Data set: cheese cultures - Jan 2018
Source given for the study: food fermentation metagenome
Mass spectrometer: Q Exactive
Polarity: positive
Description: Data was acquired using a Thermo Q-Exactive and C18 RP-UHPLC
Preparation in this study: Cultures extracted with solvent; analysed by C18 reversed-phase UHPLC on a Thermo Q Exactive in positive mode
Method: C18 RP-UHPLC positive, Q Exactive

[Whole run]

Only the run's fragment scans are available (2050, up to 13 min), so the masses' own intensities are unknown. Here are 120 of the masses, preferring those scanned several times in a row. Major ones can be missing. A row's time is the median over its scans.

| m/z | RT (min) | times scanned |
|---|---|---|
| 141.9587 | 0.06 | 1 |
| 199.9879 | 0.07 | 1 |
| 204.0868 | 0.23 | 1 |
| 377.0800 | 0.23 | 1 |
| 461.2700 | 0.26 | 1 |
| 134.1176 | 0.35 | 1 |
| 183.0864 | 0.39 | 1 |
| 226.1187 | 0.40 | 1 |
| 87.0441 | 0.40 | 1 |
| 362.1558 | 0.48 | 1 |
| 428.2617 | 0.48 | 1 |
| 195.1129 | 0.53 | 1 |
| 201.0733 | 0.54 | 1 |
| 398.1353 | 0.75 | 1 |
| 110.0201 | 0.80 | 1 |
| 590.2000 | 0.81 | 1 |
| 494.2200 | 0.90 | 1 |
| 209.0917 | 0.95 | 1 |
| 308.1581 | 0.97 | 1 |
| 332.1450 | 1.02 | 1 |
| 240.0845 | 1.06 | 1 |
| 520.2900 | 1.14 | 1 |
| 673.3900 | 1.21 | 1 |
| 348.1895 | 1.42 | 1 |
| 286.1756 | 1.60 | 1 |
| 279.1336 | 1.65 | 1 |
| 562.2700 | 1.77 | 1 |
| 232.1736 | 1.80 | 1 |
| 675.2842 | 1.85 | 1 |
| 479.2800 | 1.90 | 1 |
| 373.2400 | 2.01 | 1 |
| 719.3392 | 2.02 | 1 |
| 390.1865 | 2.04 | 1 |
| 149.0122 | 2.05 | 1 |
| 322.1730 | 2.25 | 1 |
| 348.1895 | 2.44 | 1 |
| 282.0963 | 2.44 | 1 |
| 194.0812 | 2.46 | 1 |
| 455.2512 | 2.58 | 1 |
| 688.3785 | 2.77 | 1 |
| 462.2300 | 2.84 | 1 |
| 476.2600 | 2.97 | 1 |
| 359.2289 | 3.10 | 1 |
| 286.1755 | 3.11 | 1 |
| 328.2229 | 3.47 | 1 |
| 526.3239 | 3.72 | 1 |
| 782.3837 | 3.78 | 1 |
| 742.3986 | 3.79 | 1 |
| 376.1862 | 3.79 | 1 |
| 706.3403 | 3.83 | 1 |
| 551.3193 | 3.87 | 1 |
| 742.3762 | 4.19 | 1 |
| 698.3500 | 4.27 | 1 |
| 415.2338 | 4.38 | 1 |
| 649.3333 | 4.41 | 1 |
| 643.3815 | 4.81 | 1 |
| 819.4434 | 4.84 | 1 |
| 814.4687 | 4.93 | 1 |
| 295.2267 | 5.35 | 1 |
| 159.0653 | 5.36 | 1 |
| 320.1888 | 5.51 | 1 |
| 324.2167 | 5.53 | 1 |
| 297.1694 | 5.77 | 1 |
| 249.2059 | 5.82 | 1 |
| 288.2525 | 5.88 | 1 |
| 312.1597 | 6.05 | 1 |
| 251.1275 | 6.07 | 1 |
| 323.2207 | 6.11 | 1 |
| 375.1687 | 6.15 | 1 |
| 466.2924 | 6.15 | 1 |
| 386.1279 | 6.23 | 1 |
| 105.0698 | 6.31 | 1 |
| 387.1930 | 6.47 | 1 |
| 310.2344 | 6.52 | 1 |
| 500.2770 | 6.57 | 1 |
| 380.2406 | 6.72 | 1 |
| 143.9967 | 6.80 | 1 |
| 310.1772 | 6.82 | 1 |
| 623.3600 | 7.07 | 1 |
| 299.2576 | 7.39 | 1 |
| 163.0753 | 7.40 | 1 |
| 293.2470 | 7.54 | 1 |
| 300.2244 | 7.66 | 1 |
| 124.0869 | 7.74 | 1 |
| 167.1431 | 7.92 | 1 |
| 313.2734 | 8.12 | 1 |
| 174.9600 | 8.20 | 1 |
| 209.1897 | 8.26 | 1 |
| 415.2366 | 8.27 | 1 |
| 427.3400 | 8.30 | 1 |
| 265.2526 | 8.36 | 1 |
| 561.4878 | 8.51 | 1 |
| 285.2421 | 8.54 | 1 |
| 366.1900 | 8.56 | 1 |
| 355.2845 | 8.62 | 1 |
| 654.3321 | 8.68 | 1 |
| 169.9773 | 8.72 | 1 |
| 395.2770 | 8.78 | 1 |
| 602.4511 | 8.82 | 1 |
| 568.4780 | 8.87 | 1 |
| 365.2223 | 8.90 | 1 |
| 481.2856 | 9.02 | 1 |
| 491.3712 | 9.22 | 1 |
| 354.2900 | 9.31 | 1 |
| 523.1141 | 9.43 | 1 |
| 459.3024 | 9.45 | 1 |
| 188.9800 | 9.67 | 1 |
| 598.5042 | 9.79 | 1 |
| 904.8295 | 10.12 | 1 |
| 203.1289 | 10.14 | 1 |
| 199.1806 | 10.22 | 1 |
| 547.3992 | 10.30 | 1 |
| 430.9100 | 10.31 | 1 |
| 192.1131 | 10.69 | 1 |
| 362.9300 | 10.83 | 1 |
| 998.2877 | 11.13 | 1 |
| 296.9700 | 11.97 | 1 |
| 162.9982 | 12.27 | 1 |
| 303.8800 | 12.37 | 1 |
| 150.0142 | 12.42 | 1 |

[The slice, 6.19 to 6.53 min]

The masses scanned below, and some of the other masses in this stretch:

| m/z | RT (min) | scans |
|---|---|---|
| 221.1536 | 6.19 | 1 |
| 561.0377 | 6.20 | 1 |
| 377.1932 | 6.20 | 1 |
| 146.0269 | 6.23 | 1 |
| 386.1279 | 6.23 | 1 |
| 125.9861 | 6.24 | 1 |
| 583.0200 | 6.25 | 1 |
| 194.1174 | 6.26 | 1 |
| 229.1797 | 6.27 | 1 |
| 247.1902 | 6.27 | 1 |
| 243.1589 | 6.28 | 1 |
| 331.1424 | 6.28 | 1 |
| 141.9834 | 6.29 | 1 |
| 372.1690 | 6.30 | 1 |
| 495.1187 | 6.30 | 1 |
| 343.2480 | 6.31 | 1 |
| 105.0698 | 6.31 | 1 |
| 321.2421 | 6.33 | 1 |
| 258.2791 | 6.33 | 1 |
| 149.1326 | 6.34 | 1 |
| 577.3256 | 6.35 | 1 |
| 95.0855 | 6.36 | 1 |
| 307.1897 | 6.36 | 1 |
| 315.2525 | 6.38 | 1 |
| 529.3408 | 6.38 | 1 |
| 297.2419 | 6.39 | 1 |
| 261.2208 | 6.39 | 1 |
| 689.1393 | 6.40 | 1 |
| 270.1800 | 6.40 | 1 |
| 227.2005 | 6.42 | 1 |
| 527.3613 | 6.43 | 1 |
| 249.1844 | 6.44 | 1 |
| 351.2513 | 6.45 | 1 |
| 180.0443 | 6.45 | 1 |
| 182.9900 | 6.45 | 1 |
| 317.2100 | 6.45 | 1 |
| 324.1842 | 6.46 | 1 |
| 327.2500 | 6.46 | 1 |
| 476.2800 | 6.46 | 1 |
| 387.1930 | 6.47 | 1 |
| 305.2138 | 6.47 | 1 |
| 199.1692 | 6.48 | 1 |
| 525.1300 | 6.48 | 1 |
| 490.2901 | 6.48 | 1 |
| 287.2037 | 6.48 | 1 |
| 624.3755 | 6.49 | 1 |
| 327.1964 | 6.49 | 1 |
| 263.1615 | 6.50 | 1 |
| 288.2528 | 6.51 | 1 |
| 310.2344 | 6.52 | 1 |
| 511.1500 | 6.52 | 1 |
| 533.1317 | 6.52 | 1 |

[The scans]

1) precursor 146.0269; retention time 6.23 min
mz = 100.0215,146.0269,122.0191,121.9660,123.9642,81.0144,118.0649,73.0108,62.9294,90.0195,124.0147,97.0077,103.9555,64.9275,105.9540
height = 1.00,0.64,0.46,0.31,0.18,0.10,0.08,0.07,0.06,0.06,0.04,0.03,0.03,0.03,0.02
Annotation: Ion C5H8NO2S+, likely [M+H]+ of C5H7NO2S; structure open.

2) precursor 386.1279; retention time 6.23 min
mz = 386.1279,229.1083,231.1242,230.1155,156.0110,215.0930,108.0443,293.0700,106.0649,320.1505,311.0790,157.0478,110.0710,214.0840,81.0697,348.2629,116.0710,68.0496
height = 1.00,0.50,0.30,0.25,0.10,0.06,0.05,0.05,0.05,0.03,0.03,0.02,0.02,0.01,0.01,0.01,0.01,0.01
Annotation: Level 3: related to the [M+H]+ ion of Sulfapyrazole, Cc1cc(NS(=O)(=O)c2ccc(N)cc2)n(-c2ccccc2)n1, with +C2H3NO (+57.0215 Da). So [M+H]+ of C18H19N5O3S. The formula is firmer than the structure.
Fragment ions:
  386.1279: precursor
  293.0700: C12H13N4O3S+ loss of C6H7N
  231.1242: C12H15N4O+
  230.1155: C12H14N4O+•
  229.1083: C12H13N4O+
  215.0930: C11H11N4O+
  156.0110: C6H6NO2S+
  108.0443: C6H6NO+
  106.0649: C7H8N+
  68.0496: C4H6N+

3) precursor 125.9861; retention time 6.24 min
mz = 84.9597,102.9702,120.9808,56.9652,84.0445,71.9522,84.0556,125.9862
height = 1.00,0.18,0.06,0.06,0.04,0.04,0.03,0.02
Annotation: Probably not a sample metabolite as such: calcium adduct ion, CaC3H4NO2+. Confidence 0.65.

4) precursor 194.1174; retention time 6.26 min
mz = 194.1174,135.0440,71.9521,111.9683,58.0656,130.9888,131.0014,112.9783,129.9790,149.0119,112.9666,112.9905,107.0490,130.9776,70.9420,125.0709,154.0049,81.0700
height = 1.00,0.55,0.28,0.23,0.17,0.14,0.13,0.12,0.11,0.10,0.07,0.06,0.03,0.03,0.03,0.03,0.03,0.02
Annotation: Ion C11H16NO2+, likely [M]+ of C11H16NO2; structure open.

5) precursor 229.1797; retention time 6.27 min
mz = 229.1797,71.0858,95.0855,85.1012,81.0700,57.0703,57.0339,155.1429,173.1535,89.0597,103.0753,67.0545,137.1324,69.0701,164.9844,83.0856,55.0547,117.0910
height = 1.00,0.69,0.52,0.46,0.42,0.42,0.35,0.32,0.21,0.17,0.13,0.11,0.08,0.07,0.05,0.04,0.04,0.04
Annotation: The ion is C13H25O3+. Confidence 1.00. Class: Glycerolipids.
Fragment ions:
  229.1797: precursor
  173.1535: C10H21O2+ loss of C3H4O
  155.1429: C10H19O+ loss of C3H6O2
  137.1324: C10H17+ loss of C3H8O3
  117.0910: C6H13O2+
  103.0753: C5H11O2+
  95.0855: C7H11+
  85.1012: C6H13+
  83.0856: C6H11+
  81.0700: C6H9+
  71.0858: C5H11+
  69.0701: C5H9+
  67.0545: C5H7+
  57.0703: C4H9+
  57.0339: C3H5O+
  55.0547: C4H7+

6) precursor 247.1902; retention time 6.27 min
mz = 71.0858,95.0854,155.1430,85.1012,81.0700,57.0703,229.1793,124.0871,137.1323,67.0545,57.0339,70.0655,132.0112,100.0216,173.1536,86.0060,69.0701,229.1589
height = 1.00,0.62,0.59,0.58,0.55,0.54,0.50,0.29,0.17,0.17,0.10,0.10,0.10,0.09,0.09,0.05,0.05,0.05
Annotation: Precursor loses H2O to 229.1793. Low-mass fragments fit 173.1536 C10H21O2+, 155.1430 C10H19O+, 124.0871 C6H10N3+, 85.1012 C6H13+, 71.0858 C5H11+, 70.0655 C4H8N+, 57.0703 C4H9+, 57.0339 C3H5O+. Formula: undetermined. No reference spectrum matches.

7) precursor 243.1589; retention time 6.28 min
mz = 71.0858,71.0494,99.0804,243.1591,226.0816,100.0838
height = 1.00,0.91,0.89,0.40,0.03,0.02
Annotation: The ion is C13H23O4+. Confidence 1.00.
Fragment ions:
  243.1591: precursor
  99.0804: C6H11O+
  71.0858: C5H11+
  71.0494: C4H7O+
Possible structures for C13H24O5 [M+H-H2O]+ (probability):
  (3-butanoyloxy-2-hydroxypropyl) hexanoate, CCCCCC(=O)OCC(O)COC(=O)CCC 12%
  (1-butanoyloxy-3-hydroxypropan-2-yl) hexanoate, CCCCCC(=O)OC(CO)COC(=O)CCC (in silico) 4%
  none of these 84%

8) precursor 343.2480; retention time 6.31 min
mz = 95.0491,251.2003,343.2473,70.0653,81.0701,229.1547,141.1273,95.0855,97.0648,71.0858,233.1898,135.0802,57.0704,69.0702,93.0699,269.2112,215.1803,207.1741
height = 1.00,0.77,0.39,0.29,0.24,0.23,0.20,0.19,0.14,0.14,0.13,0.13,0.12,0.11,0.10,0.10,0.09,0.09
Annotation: Ion C19H35O5+; neutral C19H34O5, RDBE 3; structure open.
Fragment ions:
  343.2473: precursor
  269.2112: C16H29O3+ loss of C3H6O2
  251.2003: C16H27O2+ loss of C3H8O3
  233.1898: C16H25O+
  215.1803: C16H23+
  207.1741: C14H23O+
  141.1273: C9H17O+
  135.0802: C9H11O+
  97.0648: C6H9O+
  95.0855: C7H11+
  95.0491: C6H7O+
  93.0699: C7H9+
  81.0701: C6H9+
  71.0858: C5H11+
  69.0702: C5H9+
  57.0704: C4H9+

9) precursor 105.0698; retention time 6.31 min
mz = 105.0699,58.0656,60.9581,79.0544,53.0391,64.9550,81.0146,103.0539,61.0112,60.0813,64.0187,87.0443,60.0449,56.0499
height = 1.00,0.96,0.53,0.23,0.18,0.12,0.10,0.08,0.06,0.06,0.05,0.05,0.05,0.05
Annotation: Ion formula probably C8H9+.

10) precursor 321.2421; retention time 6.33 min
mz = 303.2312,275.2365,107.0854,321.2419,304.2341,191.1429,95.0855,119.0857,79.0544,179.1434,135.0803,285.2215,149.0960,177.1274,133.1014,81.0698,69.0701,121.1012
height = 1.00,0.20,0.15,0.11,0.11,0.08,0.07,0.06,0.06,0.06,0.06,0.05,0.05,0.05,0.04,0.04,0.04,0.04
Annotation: Tentatively 12,15-Epoxy-13,14-dimethyloctadeca-12,14,16-trienoic acid, CC=Cc1oc(CCCCCCCCCCC(=O)O)c(C)c1C or a related isomer (C20H32O3, [M+H]+). Confidence 0.56.
Fragment ions:
  321.2419: precursor
  303.2312: C20H31O2+ loss of H2O
  285.2215: C20H29O+ loss of 2 H2O
  275.2365: C19H31O+ loss of CH2O2
  191.1429: C13H19O+
  179.1434: C12H19O+
  177.1274: C12H17O+
  149.0960: C10H13O+
  135.0803: C9H11O+
  133.1014: C10H13+
  119.0857: C9H11+
  107.0854: C8H11+
  95.0855: C7H11+
  81.0698: C6H9+
  79.0544: C6H7+

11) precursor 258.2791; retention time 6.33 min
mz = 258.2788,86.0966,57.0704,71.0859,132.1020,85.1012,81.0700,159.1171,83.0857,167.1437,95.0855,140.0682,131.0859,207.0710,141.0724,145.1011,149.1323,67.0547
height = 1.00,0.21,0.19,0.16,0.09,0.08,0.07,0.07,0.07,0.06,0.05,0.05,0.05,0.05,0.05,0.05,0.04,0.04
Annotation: The ion is C16H36NO+. Confidence 0.97.
Fragment ions:
  258.2788: precursor
  95.0855: C7H11+
  86.0966: C5H12N+
  85.1012: C6H13+
  83.0857: C6H11+
  81.0700: C6H9+
  71.0859: C5H11+
  67.0547: C5H7+
  57.0704: C4H9+

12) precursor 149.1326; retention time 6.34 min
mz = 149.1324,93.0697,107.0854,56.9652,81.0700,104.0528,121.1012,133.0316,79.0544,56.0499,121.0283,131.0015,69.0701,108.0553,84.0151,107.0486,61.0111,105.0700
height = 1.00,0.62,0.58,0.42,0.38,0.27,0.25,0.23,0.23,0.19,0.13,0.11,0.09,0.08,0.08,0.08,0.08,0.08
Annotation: The ion is C11H17+. Confidence 1.00.
Fragment ions:
  149.1324: precursor
  121.1012: C9H13+ loss of C2H4
  107.0854: C8H11+ loss of C3H6
  105.0700: C8H9+ loss of C3H8
  93.0697: C7H9+ loss of C4H8
  81.0700: C6H9+ loss of C5H8
  79.0544: C6H7+ loss of C5H10
  69.0701: C5H9+ loss of C6H8

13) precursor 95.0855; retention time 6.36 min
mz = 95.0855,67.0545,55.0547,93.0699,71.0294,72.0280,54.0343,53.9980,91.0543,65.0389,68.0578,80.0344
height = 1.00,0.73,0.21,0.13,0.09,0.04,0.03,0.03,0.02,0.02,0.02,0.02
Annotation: The ion is C7H11+. Confidence 1.00.
Fragment ions:
  95.0855: precursor
  67.0545: C5H7+ loss of C2H4
  55.0547: C4H7+ loss of C3H4

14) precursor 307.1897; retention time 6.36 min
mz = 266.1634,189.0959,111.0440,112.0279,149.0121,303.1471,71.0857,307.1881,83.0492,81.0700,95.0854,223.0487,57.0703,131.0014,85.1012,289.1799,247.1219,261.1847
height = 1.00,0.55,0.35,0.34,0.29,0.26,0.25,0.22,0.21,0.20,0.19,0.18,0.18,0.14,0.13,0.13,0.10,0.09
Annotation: The ion is C18H27O4+. A better scan would help confirm this. Some main peaks are unassigned, so the spectrum may be mixed.

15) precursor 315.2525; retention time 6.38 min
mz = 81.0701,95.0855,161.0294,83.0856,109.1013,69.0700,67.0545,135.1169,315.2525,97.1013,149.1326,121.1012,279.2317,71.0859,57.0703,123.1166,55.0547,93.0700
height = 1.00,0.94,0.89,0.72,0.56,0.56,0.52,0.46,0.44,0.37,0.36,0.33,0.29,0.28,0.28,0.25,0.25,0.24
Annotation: Tentatively Octadecanedioic acid, O=C(O)CCCCCCCCCCCCCCCCC(=O)O or a related isomer (C18H34O4, [M+H]+). Confidence 0.57.
Fragment ions:
  315.2525: precursor
  279.2317: C18H31O2+ loss of 2 H2O
  149.1326: C11H17+
  135.1169: C10H15+
  123.1166: C9H15+
  121.1012: C9H13+
  109.1013: C8H13+
  97.1013: C7H13+
  95.0855: C7H11+
  93.0700: C7H9+
  83.0856: C6H11+
  81.0701: C6H9+
  71.0859: C5H11+
  69.0700: C5H9+
  67.0545: C5H7+
  57.0703: C4H9+
  55.0547: C4H7+

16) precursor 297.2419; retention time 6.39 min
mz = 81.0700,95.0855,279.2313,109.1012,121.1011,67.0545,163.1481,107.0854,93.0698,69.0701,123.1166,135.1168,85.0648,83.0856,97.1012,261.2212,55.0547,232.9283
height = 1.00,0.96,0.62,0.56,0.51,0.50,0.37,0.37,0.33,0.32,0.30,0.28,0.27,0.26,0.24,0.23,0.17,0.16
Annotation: Appears at about the same time as scan 15, and together they fit one molecule, C18H34O4, as [M+H]+ there and [M+H-H2O]+ here. So this ion is probably C18H33O3+.
Fragment ions:
  279.2313: C18H31O2+ loss of H2O
  261.2212: C18H29O+ loss of 2 H2O
  163.1481: C12H19+
  135.1168: C10H15+
  123.1166: C9H15+
  121.1011: C9H13+
  109.1012: C8H13+
  107.0854: C8H11+
  97.1012: C7H13+
  95.0855: C7H11+
  93.0698: C7H9+
  85.0648: C5H9O+
  83.0856: C6H11+
  81.0700: C6H9+
  69.0701: C5H9+
  67.0545: C5H7+
  55.0547: C4H7+

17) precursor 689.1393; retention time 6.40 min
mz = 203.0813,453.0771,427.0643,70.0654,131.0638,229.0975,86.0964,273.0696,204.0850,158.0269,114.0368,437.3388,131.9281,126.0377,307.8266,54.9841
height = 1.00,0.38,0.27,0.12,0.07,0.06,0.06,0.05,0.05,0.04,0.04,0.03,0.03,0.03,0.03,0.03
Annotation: Low-mass fragments fit 86.0964 C5H12N+, 70.0654 C4H8N+. Formula: undetermined. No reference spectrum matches.

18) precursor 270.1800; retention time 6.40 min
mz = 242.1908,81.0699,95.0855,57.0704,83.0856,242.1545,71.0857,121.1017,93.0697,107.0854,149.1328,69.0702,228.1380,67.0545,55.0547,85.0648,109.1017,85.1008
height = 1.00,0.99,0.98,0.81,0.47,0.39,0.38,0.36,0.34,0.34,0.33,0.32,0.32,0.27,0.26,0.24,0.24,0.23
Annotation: Low-mass fragments fit 121.1017 C9H13+, 109.1017 C8H13+, 107.0854 C8H11+, 95.0855 C7H11+, 93.0697 C7H9+, 85.1008 C6H13+, 85.0648 C5H9O+, 83.0856 C6H11+, 81.0699 C6H9+, 71.0857 C5H11+, 69.0702 C5H9+, 67.0545 C5H7+, 57.0704 C4H9+, 55.0547 C4H7+. Formula: undetermined. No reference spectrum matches.

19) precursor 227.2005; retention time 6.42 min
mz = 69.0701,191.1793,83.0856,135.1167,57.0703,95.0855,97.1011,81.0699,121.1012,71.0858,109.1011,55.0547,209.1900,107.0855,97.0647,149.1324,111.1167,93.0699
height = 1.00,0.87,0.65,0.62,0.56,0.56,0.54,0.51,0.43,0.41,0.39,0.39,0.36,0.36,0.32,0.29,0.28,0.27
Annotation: The ion is C14H27O2+. Confidence 1.00.
Fragment ions:
  209.1900: C14H25O+ loss of H2O
  191.1793: C14H23+ loss of 2 H2O
  149.1324: C11H17+
  121.1012: C9H13+
  111.1167: C8H15+
  109.1011: C8H13+
  107.0855: C8H11+
  97.1011: C7H13+
  97.0647: C6H9O+
  95.0855: C7H11+
  93.0699: C7H9+
  83.0856: C6H11+
  81.0699: C6H9+
  71.0858: C5H11+
  69.0701: C5H9+
  57.0703: C4H9+
  55.0547: C4H7+

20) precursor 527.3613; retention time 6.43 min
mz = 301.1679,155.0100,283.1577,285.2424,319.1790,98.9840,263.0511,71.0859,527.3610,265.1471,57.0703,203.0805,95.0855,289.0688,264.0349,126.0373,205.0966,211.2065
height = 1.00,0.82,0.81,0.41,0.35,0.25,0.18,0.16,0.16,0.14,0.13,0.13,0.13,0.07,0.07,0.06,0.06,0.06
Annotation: Low-mass fragments fit 95.0855 C7H11+, 71.0859 C5H11+, 57.0703 C4H9+. Formula: undetermined. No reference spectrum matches.

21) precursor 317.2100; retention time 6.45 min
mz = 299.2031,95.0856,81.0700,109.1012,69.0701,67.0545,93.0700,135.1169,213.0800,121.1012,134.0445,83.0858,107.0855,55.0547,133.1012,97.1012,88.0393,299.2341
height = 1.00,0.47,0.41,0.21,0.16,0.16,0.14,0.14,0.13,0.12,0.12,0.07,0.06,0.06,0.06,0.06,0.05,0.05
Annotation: Ion formula probably C20H29O3+. Confidence 0.53.
Fragment ions:
  135.1169: C10H15+
  133.1012: C10H13+
  121.1012: C9H13+
  109.1012: C8H13+
  107.0855: C8H11+
  97.1012: C7H13+
  95.0856: C7H11+
  93.0700: C7H9+
  83.0858: C6H11+
  81.0700: C6H9+
  69.0701: C5H9+
  67.0545: C5H7+
  55.0547: C4H7+

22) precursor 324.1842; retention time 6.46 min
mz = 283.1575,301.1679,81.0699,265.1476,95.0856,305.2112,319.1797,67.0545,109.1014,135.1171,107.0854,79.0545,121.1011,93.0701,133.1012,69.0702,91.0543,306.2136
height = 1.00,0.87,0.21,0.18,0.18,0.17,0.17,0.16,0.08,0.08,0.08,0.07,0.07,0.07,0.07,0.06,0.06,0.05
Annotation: Low-mass fragments fit 135.1171 C10H15+, 133.1012 C10H13+, 121.1011 C9H13+, 109.1014 C8H13+, 107.0854 C8H11+, 95.0856 C7H11+, 93.0701 C7H9+, 91.0543 C7H7+, 81.0699 C6H9+, 79.0545 C6H7+, 69.0702 C5H9+, 67.0545 C5H7+. Formula: undetermined. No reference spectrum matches.

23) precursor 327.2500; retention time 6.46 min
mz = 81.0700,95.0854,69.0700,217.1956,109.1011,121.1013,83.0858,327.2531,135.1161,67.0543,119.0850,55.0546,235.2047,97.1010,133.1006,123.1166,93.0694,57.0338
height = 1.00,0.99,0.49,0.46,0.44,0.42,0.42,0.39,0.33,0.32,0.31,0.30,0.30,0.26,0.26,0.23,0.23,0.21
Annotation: Low-mass fragments fit 123.1166 C9H15+, 121.1013 C9H13+, 119.0850 C9H11+, 109.1011 C8H13+, 97.1010 C7H13+, 95.0854 C7H11+, 93.0694 C7H9+, 83.0858 C6H11+, 81.0700 C6H9+, 69.0700 C5H9+, 67.0543 C5H7+, 57.0338 C3H5O+, 55.0546 C4H7+. Formula: undetermined. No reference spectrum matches. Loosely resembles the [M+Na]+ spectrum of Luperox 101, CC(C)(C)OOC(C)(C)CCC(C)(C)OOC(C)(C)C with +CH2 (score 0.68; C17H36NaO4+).

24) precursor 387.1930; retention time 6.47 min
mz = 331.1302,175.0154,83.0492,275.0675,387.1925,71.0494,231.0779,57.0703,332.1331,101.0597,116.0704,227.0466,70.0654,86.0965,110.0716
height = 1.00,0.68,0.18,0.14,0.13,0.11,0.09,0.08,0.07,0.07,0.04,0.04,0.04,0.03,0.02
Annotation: Ion formula probably C21H27N2O5+. Confidence 0.75.
Fragment ions:
  387.1925: precursor
  331.1302: C17H19N2O5+ loss of C4H8
  116.0704: C5H10NO2+
  101.0597: C5H9O2+
  83.0492: C5H7O+
  71.0494: C4H7O+
  57.0703: C4H9+

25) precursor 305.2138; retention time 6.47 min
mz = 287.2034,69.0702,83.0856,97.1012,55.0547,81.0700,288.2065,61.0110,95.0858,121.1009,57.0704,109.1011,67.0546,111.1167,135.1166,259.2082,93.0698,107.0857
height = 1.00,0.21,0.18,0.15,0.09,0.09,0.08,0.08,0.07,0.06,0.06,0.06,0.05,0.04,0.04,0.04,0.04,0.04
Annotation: Ion C16H33O3S+, likely [M+H]+ of C16H32O3S; structure open. Confidence 0.96.
Fragment ions:
  287.2034: C16H31O2S+ loss of H2O
  259.2082: C15H31OS+ loss of CH2O2
  135.1166: C10H15+
  121.1009: C9H13+
  111.1167: C8H15+
  109.1011: C8H13+
  97.1012: C7H13+
  95.0858: C7H11+
  83.0856: C6H11+
  81.0700: C6H9+
  69.0702: C5H9+
  67.0546: C5H7+
  61.0110: C2H5S+
  57.0704: C4H9+
  55.0547: C4H7+

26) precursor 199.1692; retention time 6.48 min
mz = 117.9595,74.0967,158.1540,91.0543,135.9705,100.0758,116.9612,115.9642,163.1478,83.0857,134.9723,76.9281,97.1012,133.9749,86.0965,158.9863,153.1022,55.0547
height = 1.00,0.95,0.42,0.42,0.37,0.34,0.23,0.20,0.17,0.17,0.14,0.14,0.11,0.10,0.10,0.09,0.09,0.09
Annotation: Ion C12H23O2+, likely [M+H]+ of C12H22O2; structure open. Some main peaks are unassigned, so the spectrum may be mixed.

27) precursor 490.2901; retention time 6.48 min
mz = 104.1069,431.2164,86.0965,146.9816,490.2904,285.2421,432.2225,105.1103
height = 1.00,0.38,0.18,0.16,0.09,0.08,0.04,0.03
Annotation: LPC 14:0, C22H46NO7P, [M+Na]+ (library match).
Fragment ions:
  490.2904: precursor
  431.2164: C19H37NaO7P+ loss of C3H9N
  285.2421: C17H33O3+
  146.9816: C2H5NaO4P+
  104.1069: C5H14NO+
  86.0965: C5H12N+

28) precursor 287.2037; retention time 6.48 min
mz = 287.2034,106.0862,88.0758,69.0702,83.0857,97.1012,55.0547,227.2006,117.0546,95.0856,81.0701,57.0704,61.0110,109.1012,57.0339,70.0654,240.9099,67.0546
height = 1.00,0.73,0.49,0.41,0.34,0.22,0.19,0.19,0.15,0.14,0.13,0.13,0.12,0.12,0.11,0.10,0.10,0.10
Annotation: Elutes with scan 25, and together they fit one molecule, C16H32O3S, as [M+H]+ there and [M+H-H2O]+ here. From this scan alone: Low-mass fragments fit 109.1012 C8H13+, 106.0862 C4H12NO2+, 97.1012 C7H13+, 95.0856 C7H11+, 88.0758 C4H10NO+, 83.0857 C6H11+, 81.0701 C6H9+, 70.0654 C4H8N+, 69.0702 C5H9+, 67.0546 C5H7+, 57.0704 C4H9+, 57.0339 C3H5O+, 55.0547 C4H7+. Formula: undetermined. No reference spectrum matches.

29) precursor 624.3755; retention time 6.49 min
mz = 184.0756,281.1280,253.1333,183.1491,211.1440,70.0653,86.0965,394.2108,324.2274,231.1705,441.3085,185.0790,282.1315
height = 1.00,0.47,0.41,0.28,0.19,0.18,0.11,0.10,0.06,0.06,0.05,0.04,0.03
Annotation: Low-mass fragments fit 86.0965 C5H12N+, 70.0653 C4H8N+. Often a marker: 70.0653 (proline immonium); isomers are possible. Formula: undetermined. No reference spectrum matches.

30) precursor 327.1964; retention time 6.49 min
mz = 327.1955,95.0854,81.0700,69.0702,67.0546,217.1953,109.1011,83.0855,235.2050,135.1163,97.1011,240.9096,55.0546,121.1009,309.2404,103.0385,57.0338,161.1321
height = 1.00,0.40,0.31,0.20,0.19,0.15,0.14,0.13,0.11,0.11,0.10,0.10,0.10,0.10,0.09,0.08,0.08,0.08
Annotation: Appears at about the same time as scan 25, and the two masses fit one molecule, C16H32O3S, as [M+H]+ there and [M+Na]+ here. So this ion is probably C16H32NaO3S+.
Fragment ions:
  327.1955: precursor
  235.2050: C16H27O+
  217.1953: C16H25+
  161.1321: C12H17+
  135.1163: C10H15+
  121.1009: C9H13+
  109.1011: C8H13+
  103.0385: C4H7O3+
  97.1011: C7H13+
  95.0854: C7H11+
  83.0855: C6H11+
  81.0700: C6H9+
  69.0702: C5H9+
  67.0546: C5H7+
  57.0338: C3H5O+
  55.0546: C4H7+

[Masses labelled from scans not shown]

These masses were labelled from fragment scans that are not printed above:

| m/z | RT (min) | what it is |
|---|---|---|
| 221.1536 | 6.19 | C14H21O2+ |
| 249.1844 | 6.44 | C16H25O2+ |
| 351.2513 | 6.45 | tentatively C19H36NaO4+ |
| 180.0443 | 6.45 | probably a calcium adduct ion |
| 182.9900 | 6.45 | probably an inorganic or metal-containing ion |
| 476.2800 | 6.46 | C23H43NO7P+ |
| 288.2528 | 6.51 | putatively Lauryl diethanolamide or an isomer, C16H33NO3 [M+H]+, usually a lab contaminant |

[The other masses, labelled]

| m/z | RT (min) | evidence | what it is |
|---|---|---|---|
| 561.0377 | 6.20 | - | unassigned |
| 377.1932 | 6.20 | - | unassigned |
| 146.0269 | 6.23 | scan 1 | probably C5H7NO2S [M+H]+ |
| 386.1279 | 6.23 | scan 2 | probably C18H19N5O3S [M+H]+ |
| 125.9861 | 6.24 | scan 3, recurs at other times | probably a calcium adduct ion (perhaps background, or a peak's tail) |
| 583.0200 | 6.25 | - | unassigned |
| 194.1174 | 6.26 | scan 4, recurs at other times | probably C11H16NO2 [M]+ (perhaps background, or a peak's tail) |
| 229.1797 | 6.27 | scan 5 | C13H25O3+ |
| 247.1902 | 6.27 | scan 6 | unassigned |
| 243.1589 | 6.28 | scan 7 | C13H23O4+ |
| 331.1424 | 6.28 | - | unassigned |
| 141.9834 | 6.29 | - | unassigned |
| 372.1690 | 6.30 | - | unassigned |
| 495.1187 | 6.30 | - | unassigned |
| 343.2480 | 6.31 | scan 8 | C19H35O5+ |
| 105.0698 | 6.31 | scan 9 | tentatively C8H9+ |
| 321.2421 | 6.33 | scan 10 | tentatively 12,15-Epoxy-13,14-dimethyloctadeca-12,14,16-trienoic acid or an isomer, C20H32O3 [M+H]+ |
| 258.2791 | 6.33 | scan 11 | C16H36NO+ |
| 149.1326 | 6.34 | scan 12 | C11H17+ |
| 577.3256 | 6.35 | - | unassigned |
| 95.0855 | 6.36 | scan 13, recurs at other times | C7H11+ (perhaps background, or a peak's tail) |
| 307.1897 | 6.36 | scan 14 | probably C18H27O4+ (the spectrum may be mixed) |
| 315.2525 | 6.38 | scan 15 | tentatively Octadecanedioic acid or an isomer, C18H34O4 [M+H]+ |
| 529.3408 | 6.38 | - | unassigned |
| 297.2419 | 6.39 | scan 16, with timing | probably [M+H-H2O]+ of the molecule that gives 315.2525 (tentatively Octadecanedioic acid or an isomer) |
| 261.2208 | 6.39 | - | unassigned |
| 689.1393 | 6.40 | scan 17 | unassigned |
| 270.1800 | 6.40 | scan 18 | unassigned |
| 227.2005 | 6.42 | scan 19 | C14H27O2+ |
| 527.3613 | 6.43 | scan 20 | unassigned |
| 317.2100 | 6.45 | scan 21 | tentatively C20H29O3+ |
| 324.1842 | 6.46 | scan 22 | unassigned |
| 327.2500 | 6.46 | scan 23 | unassigned |
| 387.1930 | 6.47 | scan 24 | tentatively C21H27N2O5+ |
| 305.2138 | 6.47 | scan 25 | probably C16H32O3S [M+H]+ |
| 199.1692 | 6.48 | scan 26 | probably C12H22O2 [M+H]+ (the spectrum may be mixed) |
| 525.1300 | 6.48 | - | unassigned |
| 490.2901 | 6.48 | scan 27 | putatively LPC 14:0, C22H46NO7P [M+Na]+ |
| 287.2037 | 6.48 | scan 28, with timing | probably [M+H-H2O]+ of the molecule that gives 305.2138 (C16H32O3S) |
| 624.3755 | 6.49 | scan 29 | unassigned |
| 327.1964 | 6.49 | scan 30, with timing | probably [M+Na]+ of the molecule that gives 305.2138 (C16H32O3S) |
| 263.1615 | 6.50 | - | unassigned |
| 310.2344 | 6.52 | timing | probably [M+Na]+ of the molecule that gives 288.2528 (putatively Lauryl diethanolamide or an isomer), usually a lab contaminant |
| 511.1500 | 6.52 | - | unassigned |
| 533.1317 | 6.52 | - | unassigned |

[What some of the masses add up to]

- At 6.38 min, 2 masses probably come from one molecule, tentatively Octadecanedioic acid or an isomer (C18H34O4): 315.2525 [M+H]+ and 297.2419 [M+H-H2O]+.
- At 6.47 min, 3 masses probably come from one molecule, C16H32O3S: 305.2138 [M+H]+, 327.1964 [M+Na]+ and 287.2037 [M+H-H2O]+.
- At 6.51 min, 2 masses probably come from one molecule, putatively Lauryl diethanolamide or an isomer (C16H33NO3), usually a lab contaminant: 288.2528 [M+H]+ and 310.2344 [M+Na]+.